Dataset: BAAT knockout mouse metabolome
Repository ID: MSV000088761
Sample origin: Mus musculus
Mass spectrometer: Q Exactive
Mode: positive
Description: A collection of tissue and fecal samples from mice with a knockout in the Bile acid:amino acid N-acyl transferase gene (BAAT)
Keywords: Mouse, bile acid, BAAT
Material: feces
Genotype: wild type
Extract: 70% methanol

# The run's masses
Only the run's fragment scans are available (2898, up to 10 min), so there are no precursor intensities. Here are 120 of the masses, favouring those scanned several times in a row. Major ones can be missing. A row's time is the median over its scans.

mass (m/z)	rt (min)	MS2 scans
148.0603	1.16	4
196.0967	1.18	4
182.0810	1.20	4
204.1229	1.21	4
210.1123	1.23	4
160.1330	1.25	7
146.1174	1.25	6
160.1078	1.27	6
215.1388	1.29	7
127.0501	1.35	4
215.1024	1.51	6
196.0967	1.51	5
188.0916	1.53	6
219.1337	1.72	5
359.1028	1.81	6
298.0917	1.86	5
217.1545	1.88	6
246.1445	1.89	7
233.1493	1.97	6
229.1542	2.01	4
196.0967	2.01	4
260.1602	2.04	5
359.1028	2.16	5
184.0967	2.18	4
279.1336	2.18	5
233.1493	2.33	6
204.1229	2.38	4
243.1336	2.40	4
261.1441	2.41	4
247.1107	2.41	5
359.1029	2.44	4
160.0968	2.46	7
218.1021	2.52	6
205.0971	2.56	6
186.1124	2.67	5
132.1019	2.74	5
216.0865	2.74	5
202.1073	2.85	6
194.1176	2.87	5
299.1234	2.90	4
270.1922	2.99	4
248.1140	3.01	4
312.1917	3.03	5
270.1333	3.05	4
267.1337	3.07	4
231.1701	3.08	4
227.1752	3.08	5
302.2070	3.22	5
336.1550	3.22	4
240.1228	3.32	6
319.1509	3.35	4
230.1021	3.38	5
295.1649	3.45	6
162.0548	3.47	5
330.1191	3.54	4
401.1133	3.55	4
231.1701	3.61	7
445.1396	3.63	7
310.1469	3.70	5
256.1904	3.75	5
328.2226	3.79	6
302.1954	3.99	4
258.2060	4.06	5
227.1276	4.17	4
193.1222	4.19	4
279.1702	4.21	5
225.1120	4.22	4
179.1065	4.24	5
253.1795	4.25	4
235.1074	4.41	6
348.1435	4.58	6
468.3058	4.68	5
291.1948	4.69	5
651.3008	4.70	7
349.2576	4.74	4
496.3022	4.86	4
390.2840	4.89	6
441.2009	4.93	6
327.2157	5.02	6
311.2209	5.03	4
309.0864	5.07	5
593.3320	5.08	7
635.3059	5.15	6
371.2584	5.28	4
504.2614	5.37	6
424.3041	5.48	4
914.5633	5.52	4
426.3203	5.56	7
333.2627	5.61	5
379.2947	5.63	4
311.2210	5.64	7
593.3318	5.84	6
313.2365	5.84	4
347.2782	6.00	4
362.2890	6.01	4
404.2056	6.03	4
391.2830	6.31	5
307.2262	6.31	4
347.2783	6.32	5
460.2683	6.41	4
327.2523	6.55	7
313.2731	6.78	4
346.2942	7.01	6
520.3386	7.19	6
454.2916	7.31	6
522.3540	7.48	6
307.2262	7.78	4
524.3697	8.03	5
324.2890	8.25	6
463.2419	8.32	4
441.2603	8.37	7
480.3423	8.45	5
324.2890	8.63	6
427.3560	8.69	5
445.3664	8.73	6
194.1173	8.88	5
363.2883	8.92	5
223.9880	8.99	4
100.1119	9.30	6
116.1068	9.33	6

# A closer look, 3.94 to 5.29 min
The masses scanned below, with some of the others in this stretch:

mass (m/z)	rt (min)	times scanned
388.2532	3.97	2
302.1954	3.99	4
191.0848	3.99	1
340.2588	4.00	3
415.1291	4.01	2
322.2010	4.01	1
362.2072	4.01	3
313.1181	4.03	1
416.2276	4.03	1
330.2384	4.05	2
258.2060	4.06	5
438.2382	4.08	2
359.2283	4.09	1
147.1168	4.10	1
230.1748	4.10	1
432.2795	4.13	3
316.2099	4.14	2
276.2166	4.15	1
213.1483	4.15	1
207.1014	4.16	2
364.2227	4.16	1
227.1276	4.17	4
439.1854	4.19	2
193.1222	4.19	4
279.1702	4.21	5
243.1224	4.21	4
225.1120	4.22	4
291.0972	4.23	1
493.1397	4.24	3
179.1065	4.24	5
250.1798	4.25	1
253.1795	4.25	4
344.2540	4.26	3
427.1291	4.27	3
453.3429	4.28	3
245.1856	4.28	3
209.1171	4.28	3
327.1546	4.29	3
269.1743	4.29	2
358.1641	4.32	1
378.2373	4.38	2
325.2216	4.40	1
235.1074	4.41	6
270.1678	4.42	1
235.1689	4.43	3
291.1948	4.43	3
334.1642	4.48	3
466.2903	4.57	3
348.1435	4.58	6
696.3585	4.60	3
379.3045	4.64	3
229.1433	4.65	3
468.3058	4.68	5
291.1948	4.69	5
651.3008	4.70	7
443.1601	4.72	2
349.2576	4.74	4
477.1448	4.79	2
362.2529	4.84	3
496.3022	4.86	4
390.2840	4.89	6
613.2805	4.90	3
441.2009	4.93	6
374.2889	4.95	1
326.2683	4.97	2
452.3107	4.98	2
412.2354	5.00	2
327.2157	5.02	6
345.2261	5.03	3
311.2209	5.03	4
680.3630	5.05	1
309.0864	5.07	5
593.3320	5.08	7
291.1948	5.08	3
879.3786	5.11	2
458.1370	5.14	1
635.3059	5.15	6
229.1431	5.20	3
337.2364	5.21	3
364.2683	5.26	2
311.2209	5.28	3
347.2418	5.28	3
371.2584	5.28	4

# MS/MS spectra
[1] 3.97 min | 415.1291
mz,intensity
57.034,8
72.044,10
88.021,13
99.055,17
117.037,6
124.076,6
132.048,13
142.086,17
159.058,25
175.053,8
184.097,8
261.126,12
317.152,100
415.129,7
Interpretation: [M+H]+ of C14H27N2O8PS, probably CCC(=O)SCCNC(=O)CCNC(=O)C(O)C(C)(C)COP(=O)(O)O. Class: Carboxylic acids and derivatives.
Chance of each structure for C14H27N2O8PS [M+H]+: CCC(=O)SCCNC(=O)CCNC(=O)C(O)C(C)(C)COP(=O)(O)O: 0.77; not listed: 0.23

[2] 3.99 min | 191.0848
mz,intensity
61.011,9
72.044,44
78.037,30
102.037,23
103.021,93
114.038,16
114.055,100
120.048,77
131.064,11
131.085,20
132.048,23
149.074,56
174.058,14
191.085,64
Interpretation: Fragments: 120.048 C4H10NOS+, 114.055 C5H8NO2+, 103.021 C4H7OS+. Ion C7H15N2O2S+, likely [M+H]+ of C7H14N2O2S; structure open. Class: Carboxylic acids and derivatives.
Chance of each structure for C7H14N2O2S [M+H]+: S-[2-(3-aminopropanoylamino)ethyl] ethanethioate, CC(=O)SCCNC(=O)CCN: 0.38; CC(=O)NCCC(=O)SCCN (in silico): 0.04; not listed: 0.58

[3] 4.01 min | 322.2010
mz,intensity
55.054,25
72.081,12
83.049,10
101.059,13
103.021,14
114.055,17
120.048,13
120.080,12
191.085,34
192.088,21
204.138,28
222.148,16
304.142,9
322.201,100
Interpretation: Assigned ions: 222.148 C13H20NO2+, 204.138 C13H18NO+, 191.085 C15H11+, 114.055 C5H8NO2+, 101.059 C5H9O2+, 55.054 C4H7+. Ion formula probably C18H28NO4+.

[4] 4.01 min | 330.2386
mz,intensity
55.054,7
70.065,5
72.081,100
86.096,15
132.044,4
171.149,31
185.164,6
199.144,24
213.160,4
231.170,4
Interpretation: Fragments: 199.144 C10H19N2O2+, 171.149 C9H19N2O+, 86.096 C5H12N+, 72.081 C4H10N+. Ion C16H32N3O4+, likely [M+H]+ of C16H31N3O4; structure open.
Chance of each structure for C16H31N3O4 [M+H]+: Val-Val-Leu, CC(C)CC(NC(=O)C(NC(=O)C(N)C(C)C)C(C)C)C(=O)O: 0.29; Val-Val-Ile, CCC(C)C(NC(=O)C(NC(=O)C(N)C(C)C)C(C)C)C(=O)O: 0.18; not listed: 0.53

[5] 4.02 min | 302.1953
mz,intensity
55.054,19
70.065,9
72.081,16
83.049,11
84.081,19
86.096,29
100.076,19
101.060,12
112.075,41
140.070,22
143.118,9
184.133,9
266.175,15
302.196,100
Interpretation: Ion formula C15H28NO5+; adduct and structure open. This scan alone may not settle the call.
Chance of each structure for C15H27NO5 [M+H]+: CC1CCCC(CC(=O)OC(CC(=O)[O-])C[N+](C)(C)C)O1 (in silico): 0.10; not listed: 0.90

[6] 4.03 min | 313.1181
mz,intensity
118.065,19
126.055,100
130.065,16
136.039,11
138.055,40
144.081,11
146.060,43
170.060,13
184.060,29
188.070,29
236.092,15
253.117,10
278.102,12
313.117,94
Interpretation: Fragments: 188.070 C11H10NO2+, 146.060 C9H8NO+, 138.055 C7H8NO2+, 126.055 C6H8NO2+. [M+H]+ of C17H16N2O4; best candidate, uncertain: Calipyridone C, Cc1cc(O)cc(=O)n1C(Cc1c[nH]c2ccccc12)C(=O)O.
Chance of each structure for C17H16N2O4 [M+H]+: Calipyridone C, Cc1cc(O)cc(=O)n1C(Cc1c[nH]c2ccccc12)C(=O)O: 0.52; not listed: 0.48

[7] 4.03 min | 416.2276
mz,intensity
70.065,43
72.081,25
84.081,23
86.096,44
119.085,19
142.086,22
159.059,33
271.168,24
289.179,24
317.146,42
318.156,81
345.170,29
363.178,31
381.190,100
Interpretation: Ion formula probably C20H34NO8+. This scan alone may not settle the call.

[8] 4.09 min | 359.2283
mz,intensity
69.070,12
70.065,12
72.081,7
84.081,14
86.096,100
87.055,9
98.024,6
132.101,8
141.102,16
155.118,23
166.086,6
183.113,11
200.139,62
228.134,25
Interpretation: Assigned product ions: 228.134 C10H18N3O3+, 200.139 C9H18N3O2+, 155.118 C8H15N2O+, 86.096 C5H12N+. Ion C16H31N4O5+, likely [M+H]+ of C16H30N4O5; structure open.
Chance of each structure for C16H30N4O5 [M+H]+: Asn-Ile-Ile, CCC(C)C(NC(=O)C(NC(=O)C(N)CC(N)=O)C(C)CC)C(=O)O: 0.10; Asn-Ile-Leu, CCC(C)C(NC(=O)C(N)CC(N)=O)C(=O)NC(CC(C)C)C(=O)O: 0.04; Asn-Leu-Ile, CCC(C)C(NC(=O)C(CC(C)C)NC(=O)C(N)CC(N)=O)C(=O)O: 0.04; not listed: 0.82

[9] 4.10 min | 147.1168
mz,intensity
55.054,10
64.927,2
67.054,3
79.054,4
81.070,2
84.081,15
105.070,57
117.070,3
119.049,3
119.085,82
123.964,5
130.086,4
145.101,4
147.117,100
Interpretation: Mass differences fit C2H4 to 119.085, C3H6 to 105.070. Small ions: 119.085 C9H11+, 105.070 C8H9+, 55.054 C4H7+.

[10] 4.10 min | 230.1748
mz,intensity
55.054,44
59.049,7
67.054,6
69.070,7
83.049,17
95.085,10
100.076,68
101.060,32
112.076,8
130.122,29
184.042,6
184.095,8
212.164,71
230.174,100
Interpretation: Fragment formulas: 212.164 C12H22NO2+, 100.076 C5H10NO+. Ion formula C12H24NO3+; adduct and structure open.

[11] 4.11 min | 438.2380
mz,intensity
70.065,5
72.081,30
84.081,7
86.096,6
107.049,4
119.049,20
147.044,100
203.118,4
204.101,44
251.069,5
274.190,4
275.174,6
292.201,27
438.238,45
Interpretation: Peaks explained: 204.101 C12H14NO2+, 147.044 C9H7O2+, 72.081 C4H10N+. [M+H]+ of C25H31N3O4; best candidate, uncertain: Dicoumaroyl Spermidine, O=C(C=Cc1ccc(O)cc1)NCCCCNCCCNC(=O)C=Cc1ccc(O)cc1.
Chance of each structure for C25H31N3O4 [M+H]+: Dicoumaroyl Spermidine, O=C(C=Cc1ccc(O)cc1)NCCCCNCCCNC(=O)C=Cc1ccc(O)cc1: 0.52; O=C1CC(c2ccc(O)cc2)NCCCN(C(=O)C=Cc2ccc(O)cc2)CCCCN1: 0.09; O=C1CC(c2ccc(O)cc2)NCCCCN(C(=O)C=Cc2ccc(O)cc2)CCCN1 (in silico): 0.03; not listed: 0.36

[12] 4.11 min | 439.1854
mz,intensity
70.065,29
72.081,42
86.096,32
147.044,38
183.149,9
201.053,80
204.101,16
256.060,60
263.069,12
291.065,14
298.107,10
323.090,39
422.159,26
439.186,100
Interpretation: Ion C24H27N2O6+, likely [M+H]+ of C24H26N2O6; structure open. This scan alone may not settle the call.

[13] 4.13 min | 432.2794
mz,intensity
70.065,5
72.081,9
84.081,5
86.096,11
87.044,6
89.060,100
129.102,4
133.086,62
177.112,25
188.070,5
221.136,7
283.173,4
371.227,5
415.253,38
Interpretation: Assigned product ions: 415.253 C18H39O10+, 371.227 C16H35O9+, 177.112 C8H17O4+, 133.086 C6H13O3+, 89.060 C4H9O2+, 87.044 C4H7O2+. [M+NH4]+ of C18H38O10, probably Nonaethylene glycol, OCCOCCOCCOCCOCCOCCOCCOCCOCCO. Class: Organooxygen compounds.
Chance of each structure for C18H38O10 [M+NH4]+: Nonaethylene glycol, OCCOCCOCCOCCOCCOCCOCCOCCOCCO: 0.86; not listed: 0.14

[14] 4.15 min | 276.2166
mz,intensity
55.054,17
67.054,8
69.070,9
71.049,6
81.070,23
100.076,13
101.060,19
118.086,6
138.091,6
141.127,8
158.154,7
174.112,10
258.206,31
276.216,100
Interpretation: Peaks explained: 258.206 C14H28NO3+, 81.070 C6H9+. Ion C14H30NO4+, likely [M+H]+ of C14H29NO4; structure open.

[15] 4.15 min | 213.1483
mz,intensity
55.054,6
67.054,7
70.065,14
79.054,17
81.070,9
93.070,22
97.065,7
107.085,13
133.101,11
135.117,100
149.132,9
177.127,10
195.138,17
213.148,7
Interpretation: Mass differences fit H2O to 195.138. Small ions: 149.132 C11H17+, 135.117 C10H15+, 107.085 C8H11+, 93.070 C7H9+, 79.054 C6H7+.

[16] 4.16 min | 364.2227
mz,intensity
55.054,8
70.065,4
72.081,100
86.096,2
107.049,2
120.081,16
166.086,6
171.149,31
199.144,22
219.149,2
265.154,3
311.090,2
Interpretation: Fragment formulas: 199.144 C10H19N2O2+, 171.149 C9H19N2O+, 120.081 C8H10N+, 72.081 C4H10N+. Likely Val-Val-Phe, CC(C)C(N)C(=O)NC(C(=O)NC(Cc1ccccc1)C(=O)O)C(C)C or a close isomer (C19H29N3O4, [M+H]+). Class: Polypeptides.

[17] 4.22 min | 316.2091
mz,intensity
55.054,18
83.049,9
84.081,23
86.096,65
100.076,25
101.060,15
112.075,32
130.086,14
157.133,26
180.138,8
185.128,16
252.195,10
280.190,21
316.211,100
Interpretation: Fragment formulas: 112.075 C6H10NO+, 100.076 C5H10NO+, 86.096 C5H12N+, 84.081 C5H10N+. Ion C16H30NO5+, likely [M+H]+ of C16H29NO5; structure open.

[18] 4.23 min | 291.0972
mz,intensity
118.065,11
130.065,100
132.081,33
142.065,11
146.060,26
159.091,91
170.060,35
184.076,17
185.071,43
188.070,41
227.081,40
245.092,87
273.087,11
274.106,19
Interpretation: Assigned ions: 245.092 C13H13N2O3+, 227.081 C13H11N2O2+, 188.070 C11H10NO2+, 185.071 C11H9N2O+, 159.091 C10H11N2+, 130.065 C9H8N+. [M+H]+ of C14H14N2O5; best candidate, uncertain: Malonyltryptophan, O=C(O)CC(=O)NC(Cc1c[nH]c2ccccc12)C(=O)O. Class: Carboxylic acids and derivatives.
Chance of each structure for C14H14N2O5 [M+H]+: Malonyltryptophan, O=C(O)CC(=O)NC(Cc1c[nH]c2ccccc12)C(=O)O: 0.67; not listed: 0.33

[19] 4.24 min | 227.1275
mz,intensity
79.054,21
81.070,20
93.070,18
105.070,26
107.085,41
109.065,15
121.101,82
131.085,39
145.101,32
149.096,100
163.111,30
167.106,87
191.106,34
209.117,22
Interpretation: Mass differences fit H2O to 209.117, 2 H2O to 191.106, C2H4O2 to 167.106, CH2O2 + H2O to 163.111. Small ions: 163.111 C11H15O+, 149.096 C10H13O+, 121.101 C9H13+, 107.085 C8H11+, 105.070 C8H9+.

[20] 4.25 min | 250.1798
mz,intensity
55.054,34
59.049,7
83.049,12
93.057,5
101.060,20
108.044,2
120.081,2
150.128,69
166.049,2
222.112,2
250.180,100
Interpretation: Assigned product ions: 150.128 C10H16N+, 101.060 C5H9O2+, 83.049 C5H7O+, 55.054 C4H7+. Ion formula C15H24NO2+; adduct and structure open.

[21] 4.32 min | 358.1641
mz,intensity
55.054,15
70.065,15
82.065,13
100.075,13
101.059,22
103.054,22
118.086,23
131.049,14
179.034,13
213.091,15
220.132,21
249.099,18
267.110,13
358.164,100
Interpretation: Assigned ions: 118.086 C5H12NO2+, 103.054 C8H7+, 101.059 C5H9O2+. Ion formula C20H24NO5+; adduct and structure open.

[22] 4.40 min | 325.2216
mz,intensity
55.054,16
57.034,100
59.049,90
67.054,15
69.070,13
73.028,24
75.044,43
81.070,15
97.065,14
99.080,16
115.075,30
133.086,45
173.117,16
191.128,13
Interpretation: Assigned product ions: 133.086 C6H13O3+, 115.075 C6H11O2+, 75.044 C3H7O2+, 73.028 C3H5O2+, 59.049 C3H7O+, 57.034 C3H5O+. Ion C15H33O7+, likely [M+H]+ of C15H32O7; structure open.
Chance of each structure for C15H32O7 [M+H]+: CC(O)COCC(COCC(C)OCC(C)O)OCC(C)O: 0.23; not listed: 0.77

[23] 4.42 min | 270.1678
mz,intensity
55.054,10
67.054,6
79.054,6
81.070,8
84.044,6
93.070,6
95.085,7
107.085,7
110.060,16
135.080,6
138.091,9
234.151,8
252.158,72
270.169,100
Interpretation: Mass differences fit H2O to 252.158. Small ions: 135.080 C9H11O+, 107.085 C8H11+, 95.085 C7H11+, 81.070 C6H9+, 55.054 C4H7+.

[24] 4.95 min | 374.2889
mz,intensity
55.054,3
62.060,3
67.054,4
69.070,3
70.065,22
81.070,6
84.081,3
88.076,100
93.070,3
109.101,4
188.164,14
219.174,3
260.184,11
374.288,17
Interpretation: Peaks explained: 260.184 C13H26NO4+, 188.164 C10H22NO2+, 88.076 C4H10NO+, 81.070 C6H9+, 70.065 C4H8N+, 67.054 C5H7+. Ion C20H40NO5+, likely [M+H]+ of C20H39NO5; structure open.

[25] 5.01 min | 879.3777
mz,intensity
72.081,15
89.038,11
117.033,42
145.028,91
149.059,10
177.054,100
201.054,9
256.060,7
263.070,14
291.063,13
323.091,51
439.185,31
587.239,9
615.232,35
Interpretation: Ion C48H55N4O12+, likely [M+H]+ of C48H54N4O12; structure open. This scan alone may not settle the call.

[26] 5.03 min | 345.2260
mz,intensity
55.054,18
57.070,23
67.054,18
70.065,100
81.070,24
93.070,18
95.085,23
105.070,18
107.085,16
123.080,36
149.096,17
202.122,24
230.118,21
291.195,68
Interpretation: Mass differences fit 3 H2O to 291.195. Small ions: 123.080 C8H11O+, 95.085 C7H11+, 81.070 C6H9+, 70.065 C4H8N+, 57.070 C4H9+. Often a marker: 70.065 (proline immonium); isomers are possible.

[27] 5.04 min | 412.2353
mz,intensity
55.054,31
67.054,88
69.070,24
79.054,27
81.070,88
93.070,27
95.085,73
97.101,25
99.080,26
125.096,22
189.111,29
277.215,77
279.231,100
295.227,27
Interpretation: Fragments: 189.111 C9H17O4+, 95.085 C7H11+, 93.070 C7H9+, 81.070 C6H9+, 67.054 C5H7+, 55.054 C4H7+. Ion C18H38NO7S+, likely [M+NH4]+ of C18H34O7S; structure open.

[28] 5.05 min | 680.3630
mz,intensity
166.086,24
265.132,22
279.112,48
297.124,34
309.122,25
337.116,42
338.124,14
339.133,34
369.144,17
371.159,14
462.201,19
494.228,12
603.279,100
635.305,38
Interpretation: Mass differences fit C2H7N to 635.305.

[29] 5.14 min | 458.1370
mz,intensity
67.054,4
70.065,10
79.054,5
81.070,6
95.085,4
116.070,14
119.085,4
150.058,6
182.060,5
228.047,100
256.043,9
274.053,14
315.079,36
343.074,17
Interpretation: Assigned product ions: 343.074 C17H15N2O4S+, 315.079 C16H15N2O3S+, 228.047 C13H10NOS+, 116.070 C5H10NO2+. Ion formula probably C22H24N3O6S+. Class: Carboxylic acids and derivatives.
Chance of each structure for C22H23N3O6S [M+H]+: O=C(NC(CO)C(=O)N1CCCC1C(=O)O)C1CSC(c2ccc3ccccc3c2O)=N1 (in silico): 0.16; not listed: 0.84

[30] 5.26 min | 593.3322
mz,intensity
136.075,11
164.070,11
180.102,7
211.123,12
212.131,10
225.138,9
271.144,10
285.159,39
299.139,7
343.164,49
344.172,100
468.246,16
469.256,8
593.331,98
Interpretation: Assigned product ions: 343.164 C19H23N2O4+, 285.159 C17H21N2O2+, 211.123 C14H15N2+. Ion C33H45N4O6+, likely [M+H]+ of C33H44N4O6; structure open. Class: Tetrapyrroles and derivatives.
Chance of each structure for C33H44N4O6 [M+H]+: CCC1=C(C)C(CC2=NC(=Cc3[nH]c(CC4NC(=O)C(C)C4CC)c(C)c3CCC(=O)O)C(CCC(=O)O)=C2C)NC1=O (in silico): 0.17; not listed: 0.83

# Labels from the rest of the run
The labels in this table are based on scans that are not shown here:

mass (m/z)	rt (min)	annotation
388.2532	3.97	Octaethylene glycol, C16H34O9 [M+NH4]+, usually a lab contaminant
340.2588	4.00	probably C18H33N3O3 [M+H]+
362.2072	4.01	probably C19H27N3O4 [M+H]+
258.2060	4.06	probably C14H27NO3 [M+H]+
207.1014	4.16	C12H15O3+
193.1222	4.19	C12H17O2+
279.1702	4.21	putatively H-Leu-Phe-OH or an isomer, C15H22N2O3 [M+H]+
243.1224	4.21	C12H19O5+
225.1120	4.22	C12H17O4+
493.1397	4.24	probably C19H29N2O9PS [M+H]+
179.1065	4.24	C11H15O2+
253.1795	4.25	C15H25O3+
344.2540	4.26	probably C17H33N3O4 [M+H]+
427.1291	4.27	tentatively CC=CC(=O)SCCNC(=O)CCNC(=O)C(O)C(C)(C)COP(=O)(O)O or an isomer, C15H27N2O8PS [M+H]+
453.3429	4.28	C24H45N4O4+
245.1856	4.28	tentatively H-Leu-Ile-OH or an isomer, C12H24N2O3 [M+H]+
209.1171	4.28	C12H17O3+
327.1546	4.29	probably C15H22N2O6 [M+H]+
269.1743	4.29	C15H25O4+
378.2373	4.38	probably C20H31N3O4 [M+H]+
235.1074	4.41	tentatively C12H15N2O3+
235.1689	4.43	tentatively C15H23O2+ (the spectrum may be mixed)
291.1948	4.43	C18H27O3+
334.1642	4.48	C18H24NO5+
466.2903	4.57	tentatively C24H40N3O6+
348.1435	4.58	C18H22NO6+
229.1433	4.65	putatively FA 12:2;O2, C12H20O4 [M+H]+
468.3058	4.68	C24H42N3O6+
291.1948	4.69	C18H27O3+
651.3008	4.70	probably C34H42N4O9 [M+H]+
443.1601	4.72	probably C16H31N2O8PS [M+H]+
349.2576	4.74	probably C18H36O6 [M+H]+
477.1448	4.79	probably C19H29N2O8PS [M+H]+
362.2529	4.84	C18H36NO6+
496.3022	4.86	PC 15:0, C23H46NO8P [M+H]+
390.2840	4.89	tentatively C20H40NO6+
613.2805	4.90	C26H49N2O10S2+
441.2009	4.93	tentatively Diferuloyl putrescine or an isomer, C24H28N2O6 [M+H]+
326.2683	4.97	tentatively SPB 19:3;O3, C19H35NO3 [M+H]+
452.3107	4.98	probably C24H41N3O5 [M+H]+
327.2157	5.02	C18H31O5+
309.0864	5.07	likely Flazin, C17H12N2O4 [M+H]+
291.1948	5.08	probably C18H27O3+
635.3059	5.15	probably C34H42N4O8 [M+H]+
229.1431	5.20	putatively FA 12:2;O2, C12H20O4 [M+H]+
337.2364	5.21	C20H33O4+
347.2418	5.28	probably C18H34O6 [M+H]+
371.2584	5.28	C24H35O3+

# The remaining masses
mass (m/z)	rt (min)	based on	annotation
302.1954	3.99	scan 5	probably C15H28NO5+
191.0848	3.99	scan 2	probably C7H14N2O2S [M+H]+
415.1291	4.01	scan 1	likely CCC(=O)SCCNC(=O)CCNC(=O)C(O)C(C)(C)COP(=O)(O)O, C14H27N2O8PS [M+H]+
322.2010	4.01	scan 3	tentatively C18H28NO4+
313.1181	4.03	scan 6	tentatively Calipyridone C, C17H16N2O4 [M+H]+
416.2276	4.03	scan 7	tentatively C20H34NO8+
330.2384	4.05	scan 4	probably C16H31N3O4 [M+H]+
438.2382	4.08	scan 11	tentatively Dicoumaroyl Spermidine, C25H31N3O4 [M+H]+
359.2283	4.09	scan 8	probably C16H30N4O5 [M+H]+
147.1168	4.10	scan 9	unknown
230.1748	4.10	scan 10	C12H24NO3+
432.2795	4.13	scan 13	likely Nonaethylene glycol, C18H38O10 [M+NH4]+, usually a lab contaminant
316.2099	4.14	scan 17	probably C16H29NO5 [M+H]+
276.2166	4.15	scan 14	probably C14H29NO4 [M+H]+
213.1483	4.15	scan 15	unknown
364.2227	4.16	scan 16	likely Val-Val-Phe or an isomer, C19H29N3O4 [M+H]+
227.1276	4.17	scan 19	unknown
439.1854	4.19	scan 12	probably C24H26N2O6 [M+H]+
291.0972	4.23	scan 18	tentatively Malonyltryptophan, C14H14N2O5 [M+H]+
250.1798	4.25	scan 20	C15H24NO2+
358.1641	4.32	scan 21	C20H24NO5+
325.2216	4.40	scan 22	probably C15H32O7 [M+H]+
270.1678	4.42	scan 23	unknown
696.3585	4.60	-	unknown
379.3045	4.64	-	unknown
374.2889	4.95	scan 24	probably C20H39NO5 [M+H]+
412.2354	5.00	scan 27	probably C18H34O7S [M+NH4]+
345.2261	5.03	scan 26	unknown
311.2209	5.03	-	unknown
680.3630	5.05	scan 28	unknown
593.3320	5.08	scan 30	probably C33H44N4O6 [M+H]+
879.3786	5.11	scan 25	probably C48H54N4O12 [M+H]+
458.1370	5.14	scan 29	tentatively C22H24N3O6S+
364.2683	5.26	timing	probably [M+NH4]+ of the molecule that gives 347.2418 (C18H34O6)
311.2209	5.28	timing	probably [M+H-2H2O]+ of the molecule that gives 347.2418 (C18H34O6)

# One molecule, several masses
- At 5.28 min, 3 masses probably come from one molecule, C18H34O6: 347.2418 [M+H]+, 364.2683 [M+NH4]+ and 311.2209 [M+H-2H2O]+.